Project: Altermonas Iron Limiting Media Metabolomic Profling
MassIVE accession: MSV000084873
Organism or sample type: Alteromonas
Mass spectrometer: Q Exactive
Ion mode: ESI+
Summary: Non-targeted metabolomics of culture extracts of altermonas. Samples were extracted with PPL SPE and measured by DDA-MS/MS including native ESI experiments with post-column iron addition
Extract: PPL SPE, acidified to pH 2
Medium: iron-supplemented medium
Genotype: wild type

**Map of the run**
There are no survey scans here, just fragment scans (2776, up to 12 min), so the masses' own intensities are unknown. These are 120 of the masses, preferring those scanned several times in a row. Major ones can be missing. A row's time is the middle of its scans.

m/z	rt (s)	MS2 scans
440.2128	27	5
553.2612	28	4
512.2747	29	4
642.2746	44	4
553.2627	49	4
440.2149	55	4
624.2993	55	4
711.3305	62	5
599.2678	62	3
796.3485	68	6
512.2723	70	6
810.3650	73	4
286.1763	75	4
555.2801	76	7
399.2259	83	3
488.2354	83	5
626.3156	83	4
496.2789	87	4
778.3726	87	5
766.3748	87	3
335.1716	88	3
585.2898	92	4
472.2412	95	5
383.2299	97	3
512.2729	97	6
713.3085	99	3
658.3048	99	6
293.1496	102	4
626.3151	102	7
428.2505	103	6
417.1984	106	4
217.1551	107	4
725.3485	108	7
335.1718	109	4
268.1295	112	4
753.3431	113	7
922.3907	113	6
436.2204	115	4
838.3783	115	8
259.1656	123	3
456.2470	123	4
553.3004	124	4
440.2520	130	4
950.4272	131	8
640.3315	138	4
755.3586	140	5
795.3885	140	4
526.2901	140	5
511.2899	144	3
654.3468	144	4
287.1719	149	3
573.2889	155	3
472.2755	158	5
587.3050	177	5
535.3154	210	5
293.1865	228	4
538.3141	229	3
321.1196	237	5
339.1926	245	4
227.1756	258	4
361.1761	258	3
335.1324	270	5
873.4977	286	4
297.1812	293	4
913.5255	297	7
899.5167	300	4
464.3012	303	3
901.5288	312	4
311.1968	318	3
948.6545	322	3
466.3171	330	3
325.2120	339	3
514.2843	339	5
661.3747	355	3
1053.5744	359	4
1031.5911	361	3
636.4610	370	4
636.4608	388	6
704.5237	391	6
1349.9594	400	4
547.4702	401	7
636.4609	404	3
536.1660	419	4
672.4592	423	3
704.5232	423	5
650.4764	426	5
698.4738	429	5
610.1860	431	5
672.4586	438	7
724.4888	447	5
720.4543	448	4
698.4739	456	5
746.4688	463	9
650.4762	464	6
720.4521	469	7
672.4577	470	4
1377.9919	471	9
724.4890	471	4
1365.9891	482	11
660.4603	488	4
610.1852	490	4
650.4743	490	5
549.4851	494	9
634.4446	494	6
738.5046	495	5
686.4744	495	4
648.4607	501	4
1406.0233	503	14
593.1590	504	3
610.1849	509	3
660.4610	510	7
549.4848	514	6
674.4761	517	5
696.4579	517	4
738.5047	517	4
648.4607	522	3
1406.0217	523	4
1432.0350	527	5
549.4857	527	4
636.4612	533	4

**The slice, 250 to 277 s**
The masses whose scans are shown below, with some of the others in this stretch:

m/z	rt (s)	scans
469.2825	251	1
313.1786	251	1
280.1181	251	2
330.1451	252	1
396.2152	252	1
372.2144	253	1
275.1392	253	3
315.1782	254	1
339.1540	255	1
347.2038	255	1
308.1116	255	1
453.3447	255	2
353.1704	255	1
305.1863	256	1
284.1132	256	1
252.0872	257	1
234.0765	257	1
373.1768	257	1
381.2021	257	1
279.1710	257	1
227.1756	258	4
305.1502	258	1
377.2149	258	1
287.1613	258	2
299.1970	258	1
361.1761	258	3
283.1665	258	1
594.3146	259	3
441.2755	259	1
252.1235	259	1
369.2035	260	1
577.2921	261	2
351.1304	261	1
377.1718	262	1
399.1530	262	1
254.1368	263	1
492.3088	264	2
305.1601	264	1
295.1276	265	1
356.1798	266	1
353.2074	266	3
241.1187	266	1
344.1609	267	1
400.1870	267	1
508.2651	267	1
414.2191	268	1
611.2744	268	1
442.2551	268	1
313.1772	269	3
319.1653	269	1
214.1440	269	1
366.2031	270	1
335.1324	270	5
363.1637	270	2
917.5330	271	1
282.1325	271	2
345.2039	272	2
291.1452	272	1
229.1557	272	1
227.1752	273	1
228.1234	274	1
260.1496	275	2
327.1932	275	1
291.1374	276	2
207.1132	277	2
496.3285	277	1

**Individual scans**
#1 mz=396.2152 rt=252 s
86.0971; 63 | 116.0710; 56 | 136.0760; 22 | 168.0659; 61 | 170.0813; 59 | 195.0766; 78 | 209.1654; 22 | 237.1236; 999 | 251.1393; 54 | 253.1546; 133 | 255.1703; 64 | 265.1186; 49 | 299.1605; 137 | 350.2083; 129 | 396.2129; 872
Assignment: Ion C19H30N3O6+, likely [M+H]+ of C19H29N3O6; structure open. Confidence 0.96. Class: Carboxylic acids and derivatives.
Fragment ions: 86.0971: C5H12N+ | 116.0710: C5H10NO2+ | 168.0659: C8H10NO3+ | 170.0813: C8H12NO3+ | 195.0766: C9H11N2O3+ | 237.1236: C12H17N2O3+ | 251.1393: C13H19N2O3+ | 253.1546: C13H21N2O3+ | 255.1703: C13H23N2O3+ | 265.1186: C13H17N2O4+ | 299.1605: C14H23N2O5+ (C5H7NO lost) | 350.2083: C18H28N3O4+ (CH2O2 lost) | 396.2129: C19H30N3O6+ (precursor)

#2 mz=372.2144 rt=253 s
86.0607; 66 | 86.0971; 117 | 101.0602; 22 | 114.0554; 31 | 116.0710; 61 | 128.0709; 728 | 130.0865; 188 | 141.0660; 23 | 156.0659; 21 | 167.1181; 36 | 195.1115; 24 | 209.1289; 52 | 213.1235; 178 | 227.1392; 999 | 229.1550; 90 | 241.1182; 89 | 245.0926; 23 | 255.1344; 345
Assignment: Ion C17H30N3O6+, likely [M+H]+ of C17H29N3O6; structure open. Confidence 0.88.
Fragment ions: 86.0607: C4H8NO+ | 86.0971: C5H12N+ | 116.0710: C5H10NO2+ | 128.0709: C6H10NO2+ | 130.0865: C6H12NO2+ | 209.1289: C11H17N2O2+ | 213.1235: C10H17N2O3+ | 227.1392: C11H19N2O3+ | 229.1550: C11H21N2O3+ | 241.1182: C11H17N2O4+ | 255.1344: C12H19N2O4+

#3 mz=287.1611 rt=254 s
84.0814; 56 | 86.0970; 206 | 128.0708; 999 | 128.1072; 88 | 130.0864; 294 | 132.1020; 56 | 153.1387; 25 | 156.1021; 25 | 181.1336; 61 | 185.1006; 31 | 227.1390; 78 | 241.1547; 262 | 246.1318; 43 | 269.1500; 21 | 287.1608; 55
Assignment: Level 3: related to the [M+H]+ ion of Pro-ile, CCC(C)C(NC(=O)C1CCCN1)C(=O)O, with +C2H2O2 (+58.0055 Da). Formula C13H22N2O5, [M+H]+. Treat the relationship as a lead only.
Fragment ions: 84.0814: C5H10N+ | 86.0970: C5H12N+ | 128.0708: C6H10NO2+ | 130.0864: C6H12NO2+ | 132.1020: C6H14NO2+ | 241.1547: C12H21N2O3+ (CH2O2 lost) | 287.1608: C13H23N2O5+ (precursor)

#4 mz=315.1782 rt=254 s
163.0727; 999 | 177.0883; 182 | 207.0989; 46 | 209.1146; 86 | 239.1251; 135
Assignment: Tentative formulas, best first: C14H28NaO6+ 0.09.

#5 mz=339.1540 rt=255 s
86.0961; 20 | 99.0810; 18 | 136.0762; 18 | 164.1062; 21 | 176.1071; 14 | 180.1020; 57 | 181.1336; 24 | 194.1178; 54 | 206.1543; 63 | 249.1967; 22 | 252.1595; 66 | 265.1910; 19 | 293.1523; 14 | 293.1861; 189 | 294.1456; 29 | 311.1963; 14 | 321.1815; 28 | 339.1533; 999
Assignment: By mass alone: 136.0762 C8H10NO+, 99.0810 C6H11O+, 86.0961 C5H12N+.

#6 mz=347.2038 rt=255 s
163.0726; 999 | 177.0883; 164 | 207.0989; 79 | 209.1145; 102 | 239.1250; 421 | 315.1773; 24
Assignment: [M+H]+ of C13H26N6O5; best candidate, uncertain: COCNc1nc(N(COC)COC)nc(N(COC)COC)n1. Confidence 0.69. Class: Triazines.
Structure candidates for C13H26N6O5 [M+H]+, most likely first: COCNc1nc(N(COC)COC)nc(N(COC)COC)n1: 0.69 | not listed: 0.31
Fragment ions: 163.0726: C6H7N6+ | 177.0883: C7H9N6+

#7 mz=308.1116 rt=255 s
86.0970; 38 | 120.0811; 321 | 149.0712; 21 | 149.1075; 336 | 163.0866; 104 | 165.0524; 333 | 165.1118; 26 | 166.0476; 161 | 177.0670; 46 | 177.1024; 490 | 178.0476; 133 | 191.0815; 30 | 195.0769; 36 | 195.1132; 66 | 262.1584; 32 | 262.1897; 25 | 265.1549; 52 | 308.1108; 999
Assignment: By mass alone: 149.1075 C9H13N2+, 120.0811 C8H10N+, 86.0970 C5H12N+. Often a marker: 120.0811 (phenylalanine immonium); isomers are possible.

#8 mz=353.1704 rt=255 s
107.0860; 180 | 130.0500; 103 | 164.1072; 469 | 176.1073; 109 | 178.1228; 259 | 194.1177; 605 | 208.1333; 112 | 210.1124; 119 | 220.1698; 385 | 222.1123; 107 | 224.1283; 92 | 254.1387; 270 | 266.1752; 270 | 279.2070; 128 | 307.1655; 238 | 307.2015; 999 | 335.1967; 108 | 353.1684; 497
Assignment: Ion formula probably C17H25N2O6+. This scan alone may not settle the call. Confidence 0.78.
Fragment ions: 107.0860: C8H11+ | 130.0500: C5H8NO3+ | 164.1072: C10H14NO+ | 176.1073: C11H14NO+ | 178.1228: C11H16NO+ | 194.1177: C11H16NO2+ | 208.1333: C12H18NO2+ | 210.1124: C11H16NO3+ | 220.1698: C14H22NO+ | 222.1123: C12H16NO3+ | 224.1283: C12H18NO3+ | 254.1387: C13H20NO4+ (C4H5NO2 lost) | 266.1752: C15H24NO3+ (C2HNO3 lost) | 307.1655: C16H23N2O4+ (CH2O2 lost) | 353.1684: C17H25N2O6+ (precursor)

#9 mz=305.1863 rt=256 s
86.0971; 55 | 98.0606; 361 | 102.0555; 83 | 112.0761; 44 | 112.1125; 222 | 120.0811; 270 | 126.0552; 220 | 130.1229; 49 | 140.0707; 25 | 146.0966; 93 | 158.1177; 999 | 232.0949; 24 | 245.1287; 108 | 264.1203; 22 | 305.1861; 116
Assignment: Composition C17H25N2O3+; not identified further. Confidence 0.97. Class: Carboxylic acids and derivatives. This scan alone may not settle the call.
Structure candidates for C17H24N2O3 [M+H]+, most likely first: CC(C)CC(NC(C)C(=O)N1CCc2ccccc21)C(=O)O (in silico): 0.07 | Ethylaminobenzylmethylcarbonyl group, CCCCC(C(=O)O)N1CCNC(Cc2ccccc2)C1=O: 0.06 | not listed: 0.87
Fragment ions: 86.0971: C5H12N+ | 98.0606: C5H8NO+ | 102.0555: C4H8NO2+ | 112.0761: C6H10NO+ | 112.1125: C7H14N+ | 120.0811: C8H10N+ | 126.0552: C6H8NO2+ | 130.1229: C7H16NO+ | 146.0966: C10H12N+ | 158.1177: C8H16NO2+ | 245.1287: C14H17N2O2+ (C3H8O lost) | 305.1861: C17H25N2O3+ (precursor)

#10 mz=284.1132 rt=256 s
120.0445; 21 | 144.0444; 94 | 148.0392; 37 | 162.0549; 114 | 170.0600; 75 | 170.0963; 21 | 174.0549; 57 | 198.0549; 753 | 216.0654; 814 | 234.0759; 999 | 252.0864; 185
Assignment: Ion C13H18NO6+, likely [M+H]+ of C13H17NO6; structure open. Confidence 0.99.
Fragment ions: 144.0444: C9H6NO+ | 162.0549: C9H8NO2+ | 170.0600: C11H8NO+ | 174.0549: C10H8NO2+ | 198.0549: C12H8NO2+ | 216.0654: C12H10NO3+ | 234.0759: C12H12NO4+ | 252.0864: C12H14NO5+ (CH4O lost)

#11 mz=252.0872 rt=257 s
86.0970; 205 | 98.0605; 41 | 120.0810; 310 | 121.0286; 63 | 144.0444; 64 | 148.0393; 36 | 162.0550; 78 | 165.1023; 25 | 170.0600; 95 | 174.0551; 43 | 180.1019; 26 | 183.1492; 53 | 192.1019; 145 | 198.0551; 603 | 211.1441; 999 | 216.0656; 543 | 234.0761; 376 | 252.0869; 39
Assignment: Ion formula probably C12H14NO5+. Confidence 0.63.
Fragment ions: 98.0605: C5H8NO+ | 120.0810: C8H10N+ | 121.0286: C7H5O2+ | 144.0444: C9H6NO+ | 162.0550: C9H8NO2+ (C3H6O3 lost) | 170.0600: C11H8NO+ | 174.0551: C10H8NO2+ (C2H6O3 lost) | 198.0551: C12H8NO2+ (3 H2O lost) | 216.0656: C12H10NO3+ (2 H2O lost) | 234.0761: C12H12NO4+ (H2O lost) | 252.0869: C12H14NO5+ (precursor)

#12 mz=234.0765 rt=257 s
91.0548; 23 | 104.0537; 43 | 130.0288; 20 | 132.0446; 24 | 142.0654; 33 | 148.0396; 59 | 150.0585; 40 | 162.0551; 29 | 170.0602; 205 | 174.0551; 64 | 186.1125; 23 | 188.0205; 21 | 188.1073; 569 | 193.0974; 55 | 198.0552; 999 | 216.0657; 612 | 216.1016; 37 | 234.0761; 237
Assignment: Composition C12H12NO4+; not identified further. Confidence 1.00.
Fragment ions: 148.0396: C8H6NO2+ (C4H6O2 lost) | 170.0602: C11H8NO+ (CH2O2 + H2O lost) | 174.0551: C10H8NO2+ (C2H4O2 lost) | 198.0552: C12H8NO2+ (2 H2O lost) | 216.0657: C12H10NO3+ (H2O lost) | 234.0761: C12H12NO4+ (precursor)

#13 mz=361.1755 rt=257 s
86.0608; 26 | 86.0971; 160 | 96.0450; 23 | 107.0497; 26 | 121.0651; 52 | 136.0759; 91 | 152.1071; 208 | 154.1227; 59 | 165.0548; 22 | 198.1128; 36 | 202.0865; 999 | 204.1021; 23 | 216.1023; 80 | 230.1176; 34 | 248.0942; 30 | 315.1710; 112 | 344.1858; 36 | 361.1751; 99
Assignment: Ion C19H25N2O5+, likely [M+H]+ of C19H24N2O5; structure open. Confidence 0.80.
Fragment ions: 86.0971: C5H12N+ | 121.0651: C8H9O+ | 136.0759: C8H10NO+ | 152.1071: C9H14NO+ | 154.1227: C9H16NO+ | 202.0865: C12H12NO2+ | 216.1023: C13H14NO2+ | 315.1710: C18H23N2O3+ (CH2O2 lost) | 361.1751: C19H25N2O5+ (precursor)

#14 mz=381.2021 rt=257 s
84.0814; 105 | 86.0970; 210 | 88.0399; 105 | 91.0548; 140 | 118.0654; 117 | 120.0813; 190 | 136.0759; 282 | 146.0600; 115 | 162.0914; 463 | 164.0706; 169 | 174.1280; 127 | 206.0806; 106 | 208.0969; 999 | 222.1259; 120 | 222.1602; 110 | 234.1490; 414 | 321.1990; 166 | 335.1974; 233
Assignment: Ion C19H29N2O6+, likely [M+H]+ of C19H28N2O6; structure open. Confidence 0.81.
Fragment ions: 84.0814: C5H10N+ | 86.0970: C5H12N+ | 88.0399: C3H6NO2+ | 91.0548: C7H7+ | 118.0654: C8H8N+ | 120.0813: C8H10N+ | 136.0759: C8H10NO+ | 146.0600: C9H8NO+ | 162.0914: C10H12NO+ | 164.0706: C9H10NO2+ | 174.1280: C12H16N+ | 206.0806: C11H12NO3+ | 208.0969: C11H14NO3+ | 222.1259: C13H18O3+• | 234.1490: C14H20NO2+ | 335.1974: C18H27N2O4+ (CH2O2 lost)

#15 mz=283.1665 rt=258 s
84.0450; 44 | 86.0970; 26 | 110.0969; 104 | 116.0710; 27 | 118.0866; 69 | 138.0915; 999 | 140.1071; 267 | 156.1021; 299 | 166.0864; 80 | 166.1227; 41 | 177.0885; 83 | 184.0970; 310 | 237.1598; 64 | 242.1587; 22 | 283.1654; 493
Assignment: Ion formula probably C14H23N2O4+. This scan alone may not settle the call. Confidence 0.62.
Fragment ions: 84.0450: C4H6NO+ | 110.0969: C7H12N+ | 118.0866: C5H12NO2+ | 138.0915: C8H12NO+ | 140.1071: C8H14NO+ | 156.1021: C8H14NO2+ | 166.0864: C9H12NO2+ | 166.1227: C10H16NO+ | 184.0970: C9H14NO3+ (C5H9NO lost) | 237.1598: C13H21N2O2+ (CH2O2 lost) | 283.1654: C14H23N2O4+ (precursor)

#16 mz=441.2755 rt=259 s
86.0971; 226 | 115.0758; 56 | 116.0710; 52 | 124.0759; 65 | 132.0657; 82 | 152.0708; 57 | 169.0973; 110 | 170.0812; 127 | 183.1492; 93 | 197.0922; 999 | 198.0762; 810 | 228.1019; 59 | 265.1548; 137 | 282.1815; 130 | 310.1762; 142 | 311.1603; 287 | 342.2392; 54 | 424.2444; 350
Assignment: By mass alone: 169.0973 C8H13N2O2+, 152.0708 C8H10NO2+, 132.0657 C5H10NO3+, 124.0759 C7H10NO+, 116.0710 C5H10NO2+, 115.0758 C6H11O2+, 86.0971 C5H12N+. Often a marker: 86.0971 (leucine or isoleucine immonium); isomers are possible.

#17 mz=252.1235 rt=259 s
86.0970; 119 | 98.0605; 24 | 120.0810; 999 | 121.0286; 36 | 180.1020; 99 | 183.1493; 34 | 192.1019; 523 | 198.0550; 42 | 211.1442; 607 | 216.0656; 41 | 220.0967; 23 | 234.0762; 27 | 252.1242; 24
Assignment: Ion C13H18NO4+, likely [M+H]+ of C13H17NO4; structure open. Confidence 0.93. Class: Carboxylic acids and derivatives.
Fragment ions: 86.0970: C5H12N+ | 120.0810: C8H10N+ | 180.1020: C10H14NO2+ (C3H4O2 lost) | 192.1019: C11H14NO2+ (C2H4O2 lost) | 252.1242: C13H18NO4+ (precursor)

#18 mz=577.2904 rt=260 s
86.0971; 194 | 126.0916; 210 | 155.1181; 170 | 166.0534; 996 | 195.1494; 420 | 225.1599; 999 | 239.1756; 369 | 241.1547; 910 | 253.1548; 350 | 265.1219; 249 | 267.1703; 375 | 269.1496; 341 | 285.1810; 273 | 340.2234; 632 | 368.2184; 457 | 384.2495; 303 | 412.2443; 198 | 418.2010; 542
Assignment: Ion formula probably C28H41N4O9+. This ion alone may not settle the call. Confidence 0.76.
Fragment ions: 86.0971: C5H12N+ | 126.0916: C7H12NO+ | 155.1181: C8H15N2O+ | 166.0534: C11H6N2+• | 195.1494: C11H19N2O+ | 225.1599: C12H21N2O2+ | 239.1756: C13H23N2O2+ | 241.1547: C12H21N2O3+ | 253.1548: C13H21N2O3+ | 265.1219: C18H17O2+ | 267.1703: C14H23N2O3+ | 269.1496: C13H21N2O4+ | 285.1810: C14H25N2O4+ | 340.2234: C17H30N3O4+ | 368.2184: C18H30N3O5+ | 384.2495: C19H34N3O5+ | 412.2443: C20H34N3O6+ | 418.2010: C26H28NO4+

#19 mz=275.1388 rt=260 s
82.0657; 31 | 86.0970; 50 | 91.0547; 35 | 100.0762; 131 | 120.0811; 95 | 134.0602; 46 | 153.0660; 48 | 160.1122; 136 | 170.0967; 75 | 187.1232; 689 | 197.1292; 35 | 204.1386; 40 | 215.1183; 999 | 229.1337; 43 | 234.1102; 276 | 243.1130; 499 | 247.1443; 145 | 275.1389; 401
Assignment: Tentatively Gallaecimonamide C, COC12CCCN1C(=O)C(Cc1ccccc1)NC2=O or a related isomer (C15H18N2O3, [M+H]+). Confidence 0.51. Class: Carboxylic acids and derivatives.
Fragment ions: 86.0970: C5H12N+ | 100.0762: C5H10NO+ | 120.0811: C8H10N+ | 134.0602: C8H8NO+ | 153.0660: C7H9N2O2+ | 160.1122: C11H14N+ | 170.0967: C12H12N+ | 187.1232: C12H15N2+ (C3H4O3 lost) | 215.1183: C13H15N2O+ (C2H4O2 lost) | 229.1337: C14H17N2O+ (CH2O2 lost) | 243.1130: C14H15N2O2+ (CH4O lost) | 247.1443: C14H19N2O2+ (CO lost) | 275.1389: C15H19N2O3+ (precursor)

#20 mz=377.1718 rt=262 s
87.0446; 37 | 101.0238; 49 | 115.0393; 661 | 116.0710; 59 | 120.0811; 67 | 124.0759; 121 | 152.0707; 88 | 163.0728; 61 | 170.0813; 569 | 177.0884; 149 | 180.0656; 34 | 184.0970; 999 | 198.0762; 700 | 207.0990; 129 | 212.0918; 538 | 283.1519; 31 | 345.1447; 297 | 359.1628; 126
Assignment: Ion C19H25N2O6+, likely [M+H]+ of C19H24N2O6; structure open. Confidence 0.99. Class: Carboxylic acids and derivatives.
Fragment ions: 101.0238: C4H5O3+ | 115.0393: C5H7O3+ | 116.0710: C5H10NO2+ | 120.0811: C8H10N+ | 124.0759: C7H10NO+ | 152.0707: C8H10NO2+ | 170.0813: C8H12NO3+ | 184.0970: C9H14NO3+ | 198.0762: C9H12NO4+ | 212.0918: C10H14NO4+ | 345.1447: C18H21N2O5+ (CH4O lost)

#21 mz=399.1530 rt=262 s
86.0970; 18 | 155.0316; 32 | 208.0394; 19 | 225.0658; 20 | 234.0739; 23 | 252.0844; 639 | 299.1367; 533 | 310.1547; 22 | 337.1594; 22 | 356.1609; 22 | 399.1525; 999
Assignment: Appears at about the same time as scan 20, and the two masses fit one molecule, C19H24N2O6, as [M+H]+ there and [M+Na]+ here. So this ion is probably C19H24N2NaO6+.
Fragment ions: 155.0316: C5H8NaO4+ | 252.0844: C10H15NNaO5+ | 299.1367: C15H20N2NaO3+ | 399.1525: C19H24N2NaO6+ (precursor)

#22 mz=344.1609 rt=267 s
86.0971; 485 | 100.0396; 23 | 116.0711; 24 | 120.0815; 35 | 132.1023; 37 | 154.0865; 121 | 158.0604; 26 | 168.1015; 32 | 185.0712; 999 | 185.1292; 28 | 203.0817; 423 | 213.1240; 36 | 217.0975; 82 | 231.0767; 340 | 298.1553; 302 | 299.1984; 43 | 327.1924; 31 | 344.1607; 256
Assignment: Ion C18H22N3O4+, likely [M+H]+ of C18H21N3O4; structure open. Confidence 0.77.
Fragment ions: 86.0971: C5H12N+ | 154.0865: C8H12NO2+ | 185.0712: C11H9N2O+ | 203.0817: C11H11N2O2+ | 217.0975: C12H13N2O2+ | 231.0767: C12H11N2O3+ | 298.1553: C17H20N3O2+ (CH2O2 lost) | 344.1607: C18H22N3O4+ (precursor)

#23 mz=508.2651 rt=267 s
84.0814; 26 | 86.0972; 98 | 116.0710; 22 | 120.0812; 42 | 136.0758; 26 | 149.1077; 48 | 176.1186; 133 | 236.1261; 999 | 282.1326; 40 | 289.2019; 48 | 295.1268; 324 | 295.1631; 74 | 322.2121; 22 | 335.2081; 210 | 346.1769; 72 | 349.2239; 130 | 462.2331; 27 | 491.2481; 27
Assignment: By mass alone: 86.0972 C5H12N+. Tentative formulas, best first: C25H38N3O8+ 0.18.

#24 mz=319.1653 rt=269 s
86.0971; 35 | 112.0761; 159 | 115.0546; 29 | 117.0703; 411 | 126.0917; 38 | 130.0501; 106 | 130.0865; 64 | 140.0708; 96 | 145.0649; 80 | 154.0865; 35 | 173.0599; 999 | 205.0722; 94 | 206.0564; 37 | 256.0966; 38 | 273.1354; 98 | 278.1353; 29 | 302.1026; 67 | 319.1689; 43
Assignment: Ion C17H23N2O4+, likely [M+H]+ of C17H22N2O4; structure open. Confidence 0.74.
Fragment ions: 112.0761: C6H10NO+ | 117.0703: C9H9+ | 130.0501: C5H8NO3+ | 130.0865: C6H12NO2+ | 140.0708: C7H10NO2+ | 145.0649: C10H9O+ | 173.0599: C11H9O2+ | 319.1689: C17H23N2O4+ (precursor)

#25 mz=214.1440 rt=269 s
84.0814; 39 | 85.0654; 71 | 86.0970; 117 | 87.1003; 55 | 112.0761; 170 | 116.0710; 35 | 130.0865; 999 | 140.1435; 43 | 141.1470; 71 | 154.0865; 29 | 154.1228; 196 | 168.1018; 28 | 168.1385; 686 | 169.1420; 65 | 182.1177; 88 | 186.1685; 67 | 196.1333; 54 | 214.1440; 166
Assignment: Ion C11H20NO3+, likely [M+H]+ of C11H19NO3; structure open. Confidence 0.99.
Fragment ions: 85.0654: C5H9O+ | 86.0970: C5H12N+ | 112.0761: C6H10NO+ | 130.0865: C6H12NO2+ (C5H8O lost) | 140.1435: C9H18N+ (C2H2O3 lost) | 154.1228: C9H16NO+ (C2H4O2 lost) | 168.1385: C10H18NO+ (CH2O2 lost) | 182.1177: C10H16NO2+ (CH4O lost) | 196.1333: C11H18NO2+ (H2O lost) | 214.1440: C11H20NO3+ (precursor)

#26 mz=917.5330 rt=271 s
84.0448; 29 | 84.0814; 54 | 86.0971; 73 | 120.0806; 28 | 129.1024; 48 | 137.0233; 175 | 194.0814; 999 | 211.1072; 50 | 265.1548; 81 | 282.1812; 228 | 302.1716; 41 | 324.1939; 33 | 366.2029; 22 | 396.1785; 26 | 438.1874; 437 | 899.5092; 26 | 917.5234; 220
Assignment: By mass alone: 86.0971 C5H12N+, 84.0814 C5H10N+.

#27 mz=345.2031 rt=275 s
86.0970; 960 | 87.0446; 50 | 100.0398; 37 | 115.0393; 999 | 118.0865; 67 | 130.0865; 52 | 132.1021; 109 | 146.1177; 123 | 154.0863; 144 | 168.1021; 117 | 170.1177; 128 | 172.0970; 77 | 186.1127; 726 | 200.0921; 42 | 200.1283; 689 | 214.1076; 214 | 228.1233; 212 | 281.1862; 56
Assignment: Ion C16H29N2O6+, likely [M+H]+ of C16H28N2O6; structure open. Confidence 1.00. Class: Carboxylic acids and derivatives.
Fragment ions: 86.0970: C5H12N+ | 87.0446: C4H7O2+ | 115.0393: C5H7O3+ | 118.0865: C5H12NO2+ | 130.0865: C6H12NO2+ | 132.1021: C6H14NO2+ | 146.1177: C7H16NO2+ | 154.0863: C8H12NO2+ | 168.1021: C9H14NO2+ | 170.1177: C9H16NO2+ | 172.0970: C8H14NO3+ | 186.1127: C9H16NO3+ | 200.0921: C9H14NO4+ | 200.1283: C10H18NO3+ | 214.1076: C10H16NO4+ | 228.1233: C11H18NO4+ | 281.1862: C15H25N2O3+ (CH2O2 + H2O lost)

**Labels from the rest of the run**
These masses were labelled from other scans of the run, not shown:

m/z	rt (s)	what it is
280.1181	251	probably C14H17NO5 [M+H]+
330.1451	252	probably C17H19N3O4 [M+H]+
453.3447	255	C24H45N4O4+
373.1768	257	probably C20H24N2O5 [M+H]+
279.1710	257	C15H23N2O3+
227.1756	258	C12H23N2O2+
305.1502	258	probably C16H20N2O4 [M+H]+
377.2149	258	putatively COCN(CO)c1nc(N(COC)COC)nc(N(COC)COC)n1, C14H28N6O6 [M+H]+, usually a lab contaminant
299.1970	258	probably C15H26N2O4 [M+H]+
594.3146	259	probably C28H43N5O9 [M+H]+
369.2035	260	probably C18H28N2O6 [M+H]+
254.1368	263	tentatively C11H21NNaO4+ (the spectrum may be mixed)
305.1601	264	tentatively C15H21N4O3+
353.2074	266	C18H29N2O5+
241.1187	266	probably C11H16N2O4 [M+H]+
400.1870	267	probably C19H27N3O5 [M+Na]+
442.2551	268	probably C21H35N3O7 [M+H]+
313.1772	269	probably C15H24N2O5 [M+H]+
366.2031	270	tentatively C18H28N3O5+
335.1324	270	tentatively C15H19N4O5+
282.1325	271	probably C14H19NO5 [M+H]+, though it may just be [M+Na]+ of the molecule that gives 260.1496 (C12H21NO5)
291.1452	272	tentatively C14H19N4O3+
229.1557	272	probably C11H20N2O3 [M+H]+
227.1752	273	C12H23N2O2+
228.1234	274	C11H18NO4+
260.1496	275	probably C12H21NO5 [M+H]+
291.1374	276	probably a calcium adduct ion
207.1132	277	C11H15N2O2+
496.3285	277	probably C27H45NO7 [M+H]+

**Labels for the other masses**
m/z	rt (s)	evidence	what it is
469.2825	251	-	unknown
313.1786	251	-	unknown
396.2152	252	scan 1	probably C19H29N3O6 [M+H]+
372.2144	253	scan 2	probably C17H29N3O6 [M+H]+
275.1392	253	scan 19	tentatively Gallaecimonamide C or an isomer, C15H18N2O3 [M+H]+
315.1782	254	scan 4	unknown
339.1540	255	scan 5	unknown
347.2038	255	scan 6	tentatively COCNc1nc(N(COC)COC)nc(N(COC)COC)n1, C13H26N6O5 [M+H]+, usually a lab contaminant
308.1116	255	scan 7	unknown
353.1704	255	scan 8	tentatively C17H25N2O6+
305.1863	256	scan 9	probably C17H25N2O3+
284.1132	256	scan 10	probably C13H17NO6 [M+H]+
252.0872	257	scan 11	tentatively C12H14NO5+
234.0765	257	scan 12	C12H12NO4+
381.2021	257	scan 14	probably C19H28N2O6 [M+H]+
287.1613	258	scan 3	probably C13H22N2O5 [M+H]+
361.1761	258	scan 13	probably C19H24N2O5 [M+H]+
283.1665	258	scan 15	tentatively C14H23N2O4+
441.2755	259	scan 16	unknown
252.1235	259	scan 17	probably C13H17NO4 [M+H]+
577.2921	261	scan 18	tentatively C28H41N4O9+
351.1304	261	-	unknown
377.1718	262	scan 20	probably C19H24N2O6 [M+H]+
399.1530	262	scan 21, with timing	probably [M+Na]+ of the molecule that gives 377.1718 (C19H24N2O6)
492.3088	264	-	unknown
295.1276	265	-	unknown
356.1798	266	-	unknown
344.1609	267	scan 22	probably C18H21N3O4 [M+H]+
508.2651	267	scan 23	unknown
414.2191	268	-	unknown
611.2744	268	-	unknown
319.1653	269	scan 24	probably C17H22N2O4 [M+H]+
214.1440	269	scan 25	probably C11H19NO3 [M+H]+
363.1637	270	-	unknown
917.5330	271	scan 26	unknown
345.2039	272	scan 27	probably C16H28N2O6 [M+H]+
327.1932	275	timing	probably [M+H-H2O]+ of the molecule that gives 345.2039 (C16H28N2O6)

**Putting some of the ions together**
- At 262 s, 2 masses probably come from one molecule, C19H24N2O6: 377.1718 [M+H]+ and 399.1530 [M+Na]+.
- At 272 s, 2 masses probably come from one molecule, C16H28N2O6: 345.2039 [M+H]+ and 327.1932 [M+H-H2O]+.